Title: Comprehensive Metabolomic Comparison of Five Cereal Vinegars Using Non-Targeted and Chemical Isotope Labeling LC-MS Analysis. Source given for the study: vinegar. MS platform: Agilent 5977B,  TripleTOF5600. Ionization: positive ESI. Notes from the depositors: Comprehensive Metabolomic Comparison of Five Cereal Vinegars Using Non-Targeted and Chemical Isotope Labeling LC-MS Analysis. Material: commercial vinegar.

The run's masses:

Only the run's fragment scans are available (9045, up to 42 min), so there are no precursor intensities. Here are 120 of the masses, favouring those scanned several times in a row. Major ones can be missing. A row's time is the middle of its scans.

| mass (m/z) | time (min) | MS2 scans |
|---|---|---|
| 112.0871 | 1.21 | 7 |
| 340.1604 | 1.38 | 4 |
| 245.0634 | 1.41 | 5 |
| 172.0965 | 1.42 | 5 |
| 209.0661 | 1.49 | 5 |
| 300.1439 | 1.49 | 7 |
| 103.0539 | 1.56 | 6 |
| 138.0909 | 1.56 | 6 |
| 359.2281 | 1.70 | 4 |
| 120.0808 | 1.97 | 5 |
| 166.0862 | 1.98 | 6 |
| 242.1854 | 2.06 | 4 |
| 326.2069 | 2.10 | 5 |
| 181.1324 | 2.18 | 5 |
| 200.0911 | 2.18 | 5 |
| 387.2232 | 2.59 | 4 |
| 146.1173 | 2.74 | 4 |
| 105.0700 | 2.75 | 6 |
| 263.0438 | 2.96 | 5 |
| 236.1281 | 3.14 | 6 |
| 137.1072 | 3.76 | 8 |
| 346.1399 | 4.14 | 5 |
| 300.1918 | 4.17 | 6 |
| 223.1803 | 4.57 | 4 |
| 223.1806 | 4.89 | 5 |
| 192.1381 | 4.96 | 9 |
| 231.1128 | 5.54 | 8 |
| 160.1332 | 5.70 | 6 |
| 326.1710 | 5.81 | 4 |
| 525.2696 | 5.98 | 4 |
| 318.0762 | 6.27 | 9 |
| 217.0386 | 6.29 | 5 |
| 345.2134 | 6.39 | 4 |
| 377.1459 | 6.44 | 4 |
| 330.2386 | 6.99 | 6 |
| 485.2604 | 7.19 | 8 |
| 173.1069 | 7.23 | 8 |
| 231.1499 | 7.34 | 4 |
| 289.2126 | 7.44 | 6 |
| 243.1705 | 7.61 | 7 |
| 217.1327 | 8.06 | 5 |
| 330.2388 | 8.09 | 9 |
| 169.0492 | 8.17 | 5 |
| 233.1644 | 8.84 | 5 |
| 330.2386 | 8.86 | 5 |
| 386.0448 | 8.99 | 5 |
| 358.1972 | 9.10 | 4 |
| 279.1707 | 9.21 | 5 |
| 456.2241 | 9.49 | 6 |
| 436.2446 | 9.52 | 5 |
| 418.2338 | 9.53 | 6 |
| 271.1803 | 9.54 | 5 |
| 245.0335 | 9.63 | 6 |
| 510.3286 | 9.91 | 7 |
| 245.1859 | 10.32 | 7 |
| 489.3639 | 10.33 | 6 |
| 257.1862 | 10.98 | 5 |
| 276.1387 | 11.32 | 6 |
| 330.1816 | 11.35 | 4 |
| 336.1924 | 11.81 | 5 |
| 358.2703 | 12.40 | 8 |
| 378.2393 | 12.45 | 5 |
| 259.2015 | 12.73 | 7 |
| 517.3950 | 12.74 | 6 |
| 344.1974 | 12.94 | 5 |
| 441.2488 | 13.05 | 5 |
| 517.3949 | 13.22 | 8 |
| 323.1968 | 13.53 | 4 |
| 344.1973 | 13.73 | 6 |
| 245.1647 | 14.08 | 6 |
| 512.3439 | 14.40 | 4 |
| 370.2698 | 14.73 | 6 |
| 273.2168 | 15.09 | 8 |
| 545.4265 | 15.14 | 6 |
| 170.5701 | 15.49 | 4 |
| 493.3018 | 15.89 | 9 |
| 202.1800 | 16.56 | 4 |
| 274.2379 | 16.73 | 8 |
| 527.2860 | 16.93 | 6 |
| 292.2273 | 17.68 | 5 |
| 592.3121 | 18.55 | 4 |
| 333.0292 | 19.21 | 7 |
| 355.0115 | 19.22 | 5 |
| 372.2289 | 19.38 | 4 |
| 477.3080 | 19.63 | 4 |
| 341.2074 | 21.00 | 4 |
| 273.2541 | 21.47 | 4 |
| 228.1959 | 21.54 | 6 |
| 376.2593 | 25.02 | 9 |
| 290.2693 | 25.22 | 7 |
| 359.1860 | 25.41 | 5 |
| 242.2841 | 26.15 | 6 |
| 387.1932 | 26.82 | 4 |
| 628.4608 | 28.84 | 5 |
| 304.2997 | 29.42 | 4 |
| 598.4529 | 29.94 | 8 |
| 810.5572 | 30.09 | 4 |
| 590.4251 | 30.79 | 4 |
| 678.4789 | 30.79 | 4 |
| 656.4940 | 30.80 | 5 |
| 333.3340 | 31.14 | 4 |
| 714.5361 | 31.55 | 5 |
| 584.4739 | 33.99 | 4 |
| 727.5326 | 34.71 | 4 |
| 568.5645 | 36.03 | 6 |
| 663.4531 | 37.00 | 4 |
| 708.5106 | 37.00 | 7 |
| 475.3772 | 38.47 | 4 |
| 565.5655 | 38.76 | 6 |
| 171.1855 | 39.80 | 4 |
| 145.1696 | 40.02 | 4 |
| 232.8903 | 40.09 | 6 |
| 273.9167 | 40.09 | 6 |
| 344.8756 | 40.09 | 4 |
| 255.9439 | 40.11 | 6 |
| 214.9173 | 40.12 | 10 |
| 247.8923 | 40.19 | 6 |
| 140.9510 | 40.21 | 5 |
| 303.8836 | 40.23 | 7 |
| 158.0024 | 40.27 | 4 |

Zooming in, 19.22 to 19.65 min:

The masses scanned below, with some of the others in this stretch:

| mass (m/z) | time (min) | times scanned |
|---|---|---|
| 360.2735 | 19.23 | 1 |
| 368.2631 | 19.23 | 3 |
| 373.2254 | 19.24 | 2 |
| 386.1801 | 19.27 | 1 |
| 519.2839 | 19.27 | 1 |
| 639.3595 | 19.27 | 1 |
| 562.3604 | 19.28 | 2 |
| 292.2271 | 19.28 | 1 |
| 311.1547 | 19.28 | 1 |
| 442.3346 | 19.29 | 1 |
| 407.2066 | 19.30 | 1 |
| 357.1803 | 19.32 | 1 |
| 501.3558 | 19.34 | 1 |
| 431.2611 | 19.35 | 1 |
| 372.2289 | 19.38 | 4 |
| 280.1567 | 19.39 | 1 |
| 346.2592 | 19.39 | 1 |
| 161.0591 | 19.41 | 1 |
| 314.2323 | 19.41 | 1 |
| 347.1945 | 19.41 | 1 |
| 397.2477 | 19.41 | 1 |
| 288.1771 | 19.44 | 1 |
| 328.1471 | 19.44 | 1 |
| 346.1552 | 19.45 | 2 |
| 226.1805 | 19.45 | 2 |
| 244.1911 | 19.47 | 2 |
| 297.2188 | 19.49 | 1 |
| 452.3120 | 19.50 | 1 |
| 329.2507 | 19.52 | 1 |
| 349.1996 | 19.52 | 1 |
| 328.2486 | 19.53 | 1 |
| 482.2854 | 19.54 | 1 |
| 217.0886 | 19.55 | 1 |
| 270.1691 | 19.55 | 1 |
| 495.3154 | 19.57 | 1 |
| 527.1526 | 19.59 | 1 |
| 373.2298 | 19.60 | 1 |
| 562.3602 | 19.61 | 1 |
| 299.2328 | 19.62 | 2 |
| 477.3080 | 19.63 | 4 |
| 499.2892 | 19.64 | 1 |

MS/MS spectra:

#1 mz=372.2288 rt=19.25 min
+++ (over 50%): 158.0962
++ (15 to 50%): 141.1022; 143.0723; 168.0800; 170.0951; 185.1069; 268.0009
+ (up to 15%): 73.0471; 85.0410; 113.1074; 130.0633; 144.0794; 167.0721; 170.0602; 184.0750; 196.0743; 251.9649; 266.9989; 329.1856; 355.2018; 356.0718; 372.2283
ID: C21H30N3O3+; most likely C21H29N3O3 as [M+H]+. No structure assigned.
Peak formulas, by exact mass:
372.2283 precursor
355.2018 C21H27N2O3+ loss of NH3
329.1856 C19H25N2O3+ loss of C2H5N
185.1069 C12H13N2+ loss of C9H17NO3
184.0750 C12H10NO+ loss of C9H20N2O2
170.0602 C11H8NO+
168.0800 C12H10N+
158.0962 C11H12N+
143.0723 C10H9N+•
141.1022 C7H13N2O+
113.1074 C6H13N2+
85.0410 C3H5N2O+

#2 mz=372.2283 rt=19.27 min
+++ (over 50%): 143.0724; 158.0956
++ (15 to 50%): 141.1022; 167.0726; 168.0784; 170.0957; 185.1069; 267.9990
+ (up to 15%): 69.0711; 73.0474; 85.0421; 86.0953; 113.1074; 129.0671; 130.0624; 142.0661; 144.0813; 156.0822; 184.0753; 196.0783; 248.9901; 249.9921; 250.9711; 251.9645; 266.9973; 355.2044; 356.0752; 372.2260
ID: Tentative composition C21H30N3O3+.
Peak formulas, by exact mass:
372.2260 precursor
355.2044 C21H27N2O3+ loss of NH3
185.1069 C12H13N2+ loss of C9H17NO3
184.0753 C12H10NO+ loss of C9H20N2O2
170.0957 C12H12N+
168.0784 C9H12O3+•
167.0726 C12H9N+•
158.0956 C11H12N+
156.0822 C11H10N+
144.0813 C10H10N+
143.0724 C10H9N+•
142.0661 C10H8N+
141.1022 C7H13N2O+
129.0671 C5H9N2O2+
113.1074 C6H13N2+
69.0711 C5H9+

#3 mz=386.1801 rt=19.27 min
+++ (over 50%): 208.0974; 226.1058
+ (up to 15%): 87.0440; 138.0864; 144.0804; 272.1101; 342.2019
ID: Small ions: 144.0804 C10H10N+, 87.0440 C4H7O2+.

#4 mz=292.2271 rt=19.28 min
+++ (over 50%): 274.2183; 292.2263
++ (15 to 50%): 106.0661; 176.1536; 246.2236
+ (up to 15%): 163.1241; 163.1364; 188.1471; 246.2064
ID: C18H30NO2+; most likely C18H29NO2 as [M+H]+. No structure assigned.
Peak formulas, by exact mass:
292.2263 precursor
274.2183 C18H28NO+ loss of H2O
246.2236 C17H28N+ loss of CH2O2
163.1364 C11H17N+•
106.0661 C7H8N+ loss of C11H22O2

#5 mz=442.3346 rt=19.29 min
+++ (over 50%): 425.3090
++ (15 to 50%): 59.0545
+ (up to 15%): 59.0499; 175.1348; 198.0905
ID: Composition C25H48NO3S+; not identified further.
Possible structures for C25H44O3S [M+NH4]+ (probability):
octadecyl 4-methylbenzenesulfonate, CCCCCCCCCCCCCCCCCCOS(=O)(=O)c1ccc(C)cc1 0.28
2-nonadecylbenzenesulfonic acid, CCCCCCCCCCCCCCCCCCCc1ccccc1S(=O)(=O)O 0.04
other 0.68
Peak formulas, by exact mass:
425.3090 C25H45O3S+ loss of NH3
175.1348 C12H17N+•
59.0499 C3H7O+

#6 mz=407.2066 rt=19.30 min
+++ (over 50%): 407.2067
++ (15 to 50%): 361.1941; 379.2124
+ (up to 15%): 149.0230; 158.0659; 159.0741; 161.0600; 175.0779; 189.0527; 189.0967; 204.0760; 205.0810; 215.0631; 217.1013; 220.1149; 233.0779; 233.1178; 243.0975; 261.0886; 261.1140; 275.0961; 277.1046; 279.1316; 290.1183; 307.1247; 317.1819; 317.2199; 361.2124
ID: Neutral losses: CO to 379.2124.

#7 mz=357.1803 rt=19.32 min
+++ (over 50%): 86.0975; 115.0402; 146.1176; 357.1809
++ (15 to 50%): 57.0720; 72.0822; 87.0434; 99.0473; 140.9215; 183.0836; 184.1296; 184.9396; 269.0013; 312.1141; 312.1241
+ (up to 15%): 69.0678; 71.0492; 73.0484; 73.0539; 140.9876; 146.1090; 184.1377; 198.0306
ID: Neutral losses: C2H7N to 312.1241. Small ions: 87.0434 C4H7O2+, 86.0975 C5H12N+. Commonly read as 86.0975 (leucine or isoleucine immonium), though other structures fit.

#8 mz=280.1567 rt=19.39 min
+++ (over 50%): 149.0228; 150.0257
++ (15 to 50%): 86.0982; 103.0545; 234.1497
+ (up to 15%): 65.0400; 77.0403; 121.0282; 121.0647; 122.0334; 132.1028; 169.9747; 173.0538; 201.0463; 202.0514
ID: Tentative composition C15H22NO4+. Much of the strong signal is not assigned to this ion.

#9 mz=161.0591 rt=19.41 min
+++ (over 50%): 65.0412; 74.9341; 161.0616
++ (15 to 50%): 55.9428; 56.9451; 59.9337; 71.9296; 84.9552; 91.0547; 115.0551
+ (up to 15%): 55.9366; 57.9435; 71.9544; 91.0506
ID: Neutral losses: CH2O2 to 115.0551. Small ions: 115.0551 C9H7+, 91.0547 C7H7+. Commonly read as 91.0547 (benzyl or tropylium), though other structures fit.

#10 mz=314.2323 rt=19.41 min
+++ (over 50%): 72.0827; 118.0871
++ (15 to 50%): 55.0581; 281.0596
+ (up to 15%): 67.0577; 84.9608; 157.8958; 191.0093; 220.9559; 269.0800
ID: Composition C17H32NO4+; not identified further. Much of the strong signal is not assigned to this ion.

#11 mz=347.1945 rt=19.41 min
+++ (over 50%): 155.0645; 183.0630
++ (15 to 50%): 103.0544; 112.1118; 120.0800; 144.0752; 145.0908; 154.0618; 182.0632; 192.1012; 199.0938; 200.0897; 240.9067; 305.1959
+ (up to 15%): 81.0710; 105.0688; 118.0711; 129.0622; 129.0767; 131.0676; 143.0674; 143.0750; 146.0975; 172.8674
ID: Small ions: 146.0975 C10H12N+, 112.1118 C7H14N+, 103.0544 C8H7+, 81.0710 C6H9+.

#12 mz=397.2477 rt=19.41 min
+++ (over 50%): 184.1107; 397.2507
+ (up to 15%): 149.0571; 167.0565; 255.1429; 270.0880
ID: Tentative composition C24H33N2O3+.
Possible structures for C24H32N2O3 [M+H]+ (probability):
CC(C(=O)N1CCCC2C(C(O)O)CCCC21)c1c[nH]c2cccc(C3CC3)c12 0.20
other 0.80

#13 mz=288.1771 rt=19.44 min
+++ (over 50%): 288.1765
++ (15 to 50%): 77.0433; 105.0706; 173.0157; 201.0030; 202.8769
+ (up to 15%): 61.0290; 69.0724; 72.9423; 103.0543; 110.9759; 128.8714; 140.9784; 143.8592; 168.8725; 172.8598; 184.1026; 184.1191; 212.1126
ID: Small ions: 105.0706 C8H9+, 103.0543 C8H7+, 61.0290 C2H5O2+.

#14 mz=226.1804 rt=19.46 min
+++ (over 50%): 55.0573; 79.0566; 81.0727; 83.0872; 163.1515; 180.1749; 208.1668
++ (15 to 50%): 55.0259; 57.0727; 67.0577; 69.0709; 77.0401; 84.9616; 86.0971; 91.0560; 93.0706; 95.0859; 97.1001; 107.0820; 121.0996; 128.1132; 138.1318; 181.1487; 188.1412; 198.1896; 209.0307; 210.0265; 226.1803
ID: Composition C13H24NO2+; not identified further. Much of the strong signal is not assigned to this ion.

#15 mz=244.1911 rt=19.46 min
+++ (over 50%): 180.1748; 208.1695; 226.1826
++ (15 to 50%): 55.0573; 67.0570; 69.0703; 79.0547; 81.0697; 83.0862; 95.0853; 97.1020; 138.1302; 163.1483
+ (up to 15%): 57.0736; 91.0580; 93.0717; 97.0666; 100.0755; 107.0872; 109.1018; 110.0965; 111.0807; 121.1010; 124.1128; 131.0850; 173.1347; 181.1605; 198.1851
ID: C13H26NO3+; most likely C13H25NO3 as [M+H]+. No structure assigned.
Possible structures for C13H25NO3 [M+H]+ (probability):
13-amino-13-oxotridecanoic acid, NC(=O)CCCCCCCCCCCC(=O)O (in silico) 0.21
other 0.79
Peak formulas, by exact mass:
208.1695 C13H22NO+ loss of 2 H2O
198.1851 C12H24NO+ loss of CH2O2
180.1748 C12H22N+ loss of CH2O2 + H2O
163.1483 C12H19+
131.0850 C10H11+
124.1128 C8H14N+ loss of C5H12O3
121.1010 C9H13+
111.0807 C7H11O+ loss of C6H15NO2
110.0965 C7H12N+ loss of C6H14O3
109.1018 C8H13+ loss of C5H13NO3
100.0755 C5H10NO+ loss of C8H16O2
97.1020 C7H13+ loss of C6H13NO3
95.0853 C7H11+ loss of C6H15NO3
83.0862 C6H11+ loss of C7H15NO3
81.0697 C6H9+ loss of C7H17NO3
79.0547 C6H7+
69.0703 C5H9+ loss of C8H17NO3

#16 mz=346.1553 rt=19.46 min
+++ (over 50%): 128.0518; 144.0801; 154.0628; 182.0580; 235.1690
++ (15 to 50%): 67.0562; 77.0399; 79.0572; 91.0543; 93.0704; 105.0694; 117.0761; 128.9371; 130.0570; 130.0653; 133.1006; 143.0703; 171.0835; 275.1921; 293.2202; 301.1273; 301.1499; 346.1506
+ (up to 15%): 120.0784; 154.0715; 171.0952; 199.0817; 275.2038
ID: Tentative composition C21H20N3O2+. Much of the strong signal is not assigned to this ion.

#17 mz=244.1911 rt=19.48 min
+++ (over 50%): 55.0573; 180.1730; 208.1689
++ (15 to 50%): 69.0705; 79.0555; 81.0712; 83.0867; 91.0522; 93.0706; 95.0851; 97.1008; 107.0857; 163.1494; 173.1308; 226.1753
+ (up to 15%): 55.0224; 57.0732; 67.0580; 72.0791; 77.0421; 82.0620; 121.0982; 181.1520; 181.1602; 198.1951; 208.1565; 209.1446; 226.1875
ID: Composition C13H26NO3+; not identified further.

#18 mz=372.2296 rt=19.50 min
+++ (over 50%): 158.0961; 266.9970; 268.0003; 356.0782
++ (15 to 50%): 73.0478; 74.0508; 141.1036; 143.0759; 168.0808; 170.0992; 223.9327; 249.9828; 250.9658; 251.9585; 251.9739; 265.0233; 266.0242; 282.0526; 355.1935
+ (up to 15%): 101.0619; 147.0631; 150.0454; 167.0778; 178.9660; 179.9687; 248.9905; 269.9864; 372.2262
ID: Tentative composition C21H30N3O3+. Much of the strong signal is not assigned to this ion.

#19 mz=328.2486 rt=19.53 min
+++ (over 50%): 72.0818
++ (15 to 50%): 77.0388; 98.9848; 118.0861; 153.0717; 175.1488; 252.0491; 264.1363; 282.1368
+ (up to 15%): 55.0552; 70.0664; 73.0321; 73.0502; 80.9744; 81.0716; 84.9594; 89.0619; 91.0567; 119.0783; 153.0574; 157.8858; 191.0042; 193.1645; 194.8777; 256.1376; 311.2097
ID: Tentative composition C18H34NO4+.
Peak formulas, by exact mass:
175.1488 C13H19+
118.0861 C5H12NO2+
77.0388 C6H5+
72.0818 C4H10N+
55.0552 C4H7+

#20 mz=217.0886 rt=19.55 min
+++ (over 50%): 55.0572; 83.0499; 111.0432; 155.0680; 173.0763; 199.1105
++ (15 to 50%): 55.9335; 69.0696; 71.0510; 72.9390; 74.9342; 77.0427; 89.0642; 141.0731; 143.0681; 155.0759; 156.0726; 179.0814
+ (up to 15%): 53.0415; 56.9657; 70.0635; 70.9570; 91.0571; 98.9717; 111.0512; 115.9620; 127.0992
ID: Small ions: 83.0499 C5H7O+, 69.0696 C5H9+.

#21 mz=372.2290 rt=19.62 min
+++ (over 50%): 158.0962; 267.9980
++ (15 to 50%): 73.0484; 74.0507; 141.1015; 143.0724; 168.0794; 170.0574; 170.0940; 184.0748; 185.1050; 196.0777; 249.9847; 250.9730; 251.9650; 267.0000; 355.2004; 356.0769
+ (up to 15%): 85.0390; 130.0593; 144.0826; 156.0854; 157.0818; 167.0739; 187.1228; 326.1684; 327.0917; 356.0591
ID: Tentative composition C21H30N3O3+.
Peak formulas, by exact mass:
355.2004 C21H27N2O3+ loss of NH3
187.1228 C12H15N2+ loss of C9H15NO3
184.0748 C12H10NO+ loss of C9H20N2O2
170.0574 C6H8N3O3+
168.0794 C9H12O3+•
158.0962 C11H12N+
143.0724 C10H9N+•
141.1015 C7H13N2O+
85.0390 C3H5N2O+

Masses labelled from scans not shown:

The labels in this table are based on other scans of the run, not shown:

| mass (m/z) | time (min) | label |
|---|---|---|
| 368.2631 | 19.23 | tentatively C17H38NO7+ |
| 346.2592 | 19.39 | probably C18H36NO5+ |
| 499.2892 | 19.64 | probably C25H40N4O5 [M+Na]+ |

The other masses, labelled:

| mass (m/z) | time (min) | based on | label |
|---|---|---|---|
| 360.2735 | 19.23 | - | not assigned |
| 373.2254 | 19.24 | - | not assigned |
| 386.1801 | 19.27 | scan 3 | not assigned |
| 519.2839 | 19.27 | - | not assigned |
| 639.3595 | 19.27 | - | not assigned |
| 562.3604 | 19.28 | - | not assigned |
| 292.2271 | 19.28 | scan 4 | probably C18H29NO2 [M+H]+ |
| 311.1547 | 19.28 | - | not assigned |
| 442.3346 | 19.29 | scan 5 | C25H48NO3S+ |
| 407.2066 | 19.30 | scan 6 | not assigned |
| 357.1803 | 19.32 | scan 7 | not assigned |
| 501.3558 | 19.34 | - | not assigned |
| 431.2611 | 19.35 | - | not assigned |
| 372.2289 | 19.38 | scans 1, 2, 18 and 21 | probably C21H29N3O3 [M+H]+ |
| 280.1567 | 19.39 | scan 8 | tentatively C15H22NO4+ (the spectrum may be mixed) |
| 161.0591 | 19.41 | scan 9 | not assigned |
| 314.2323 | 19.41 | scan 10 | probably C17H32NO4+ (the spectrum may be mixed) |
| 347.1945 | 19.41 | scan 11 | not assigned |
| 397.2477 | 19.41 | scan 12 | tentatively C24H33N2O3+ |
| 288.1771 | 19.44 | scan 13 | not assigned |
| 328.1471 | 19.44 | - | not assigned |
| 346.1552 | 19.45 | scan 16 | tentatively C21H20N3O2+ (the spectrum may be mixed) |
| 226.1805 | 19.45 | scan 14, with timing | probably [M+H-H2O]+ of the molecule that gives 244.1911 (C13H25NO3) |
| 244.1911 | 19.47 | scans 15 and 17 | probably C13H25NO3 [M+H]+ |
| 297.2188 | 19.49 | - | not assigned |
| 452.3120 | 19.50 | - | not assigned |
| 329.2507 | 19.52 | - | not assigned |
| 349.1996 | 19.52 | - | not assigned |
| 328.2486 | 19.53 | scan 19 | tentatively C18H34NO4+ |
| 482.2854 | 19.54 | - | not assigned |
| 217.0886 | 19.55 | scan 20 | not assigned |
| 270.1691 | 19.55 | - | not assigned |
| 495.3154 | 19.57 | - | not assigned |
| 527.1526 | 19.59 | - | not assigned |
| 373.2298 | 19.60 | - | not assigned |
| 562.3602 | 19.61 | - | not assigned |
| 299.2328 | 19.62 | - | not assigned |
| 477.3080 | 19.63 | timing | probably [M+H]+ of the molecule that gives 499.2892 (C25H40N4O5) |

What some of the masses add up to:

- At 19.47 min, 2 masses probably come from one molecule, C13H25NO3: 244.1911 [M+H]+ and 226.1805 [M+H-H2O]+.
- At 19.64 min, 2 masses probably come from one molecule, C25H40N4O5: 499.2892 [M+Na]+ and 477.3080 [M+H]+.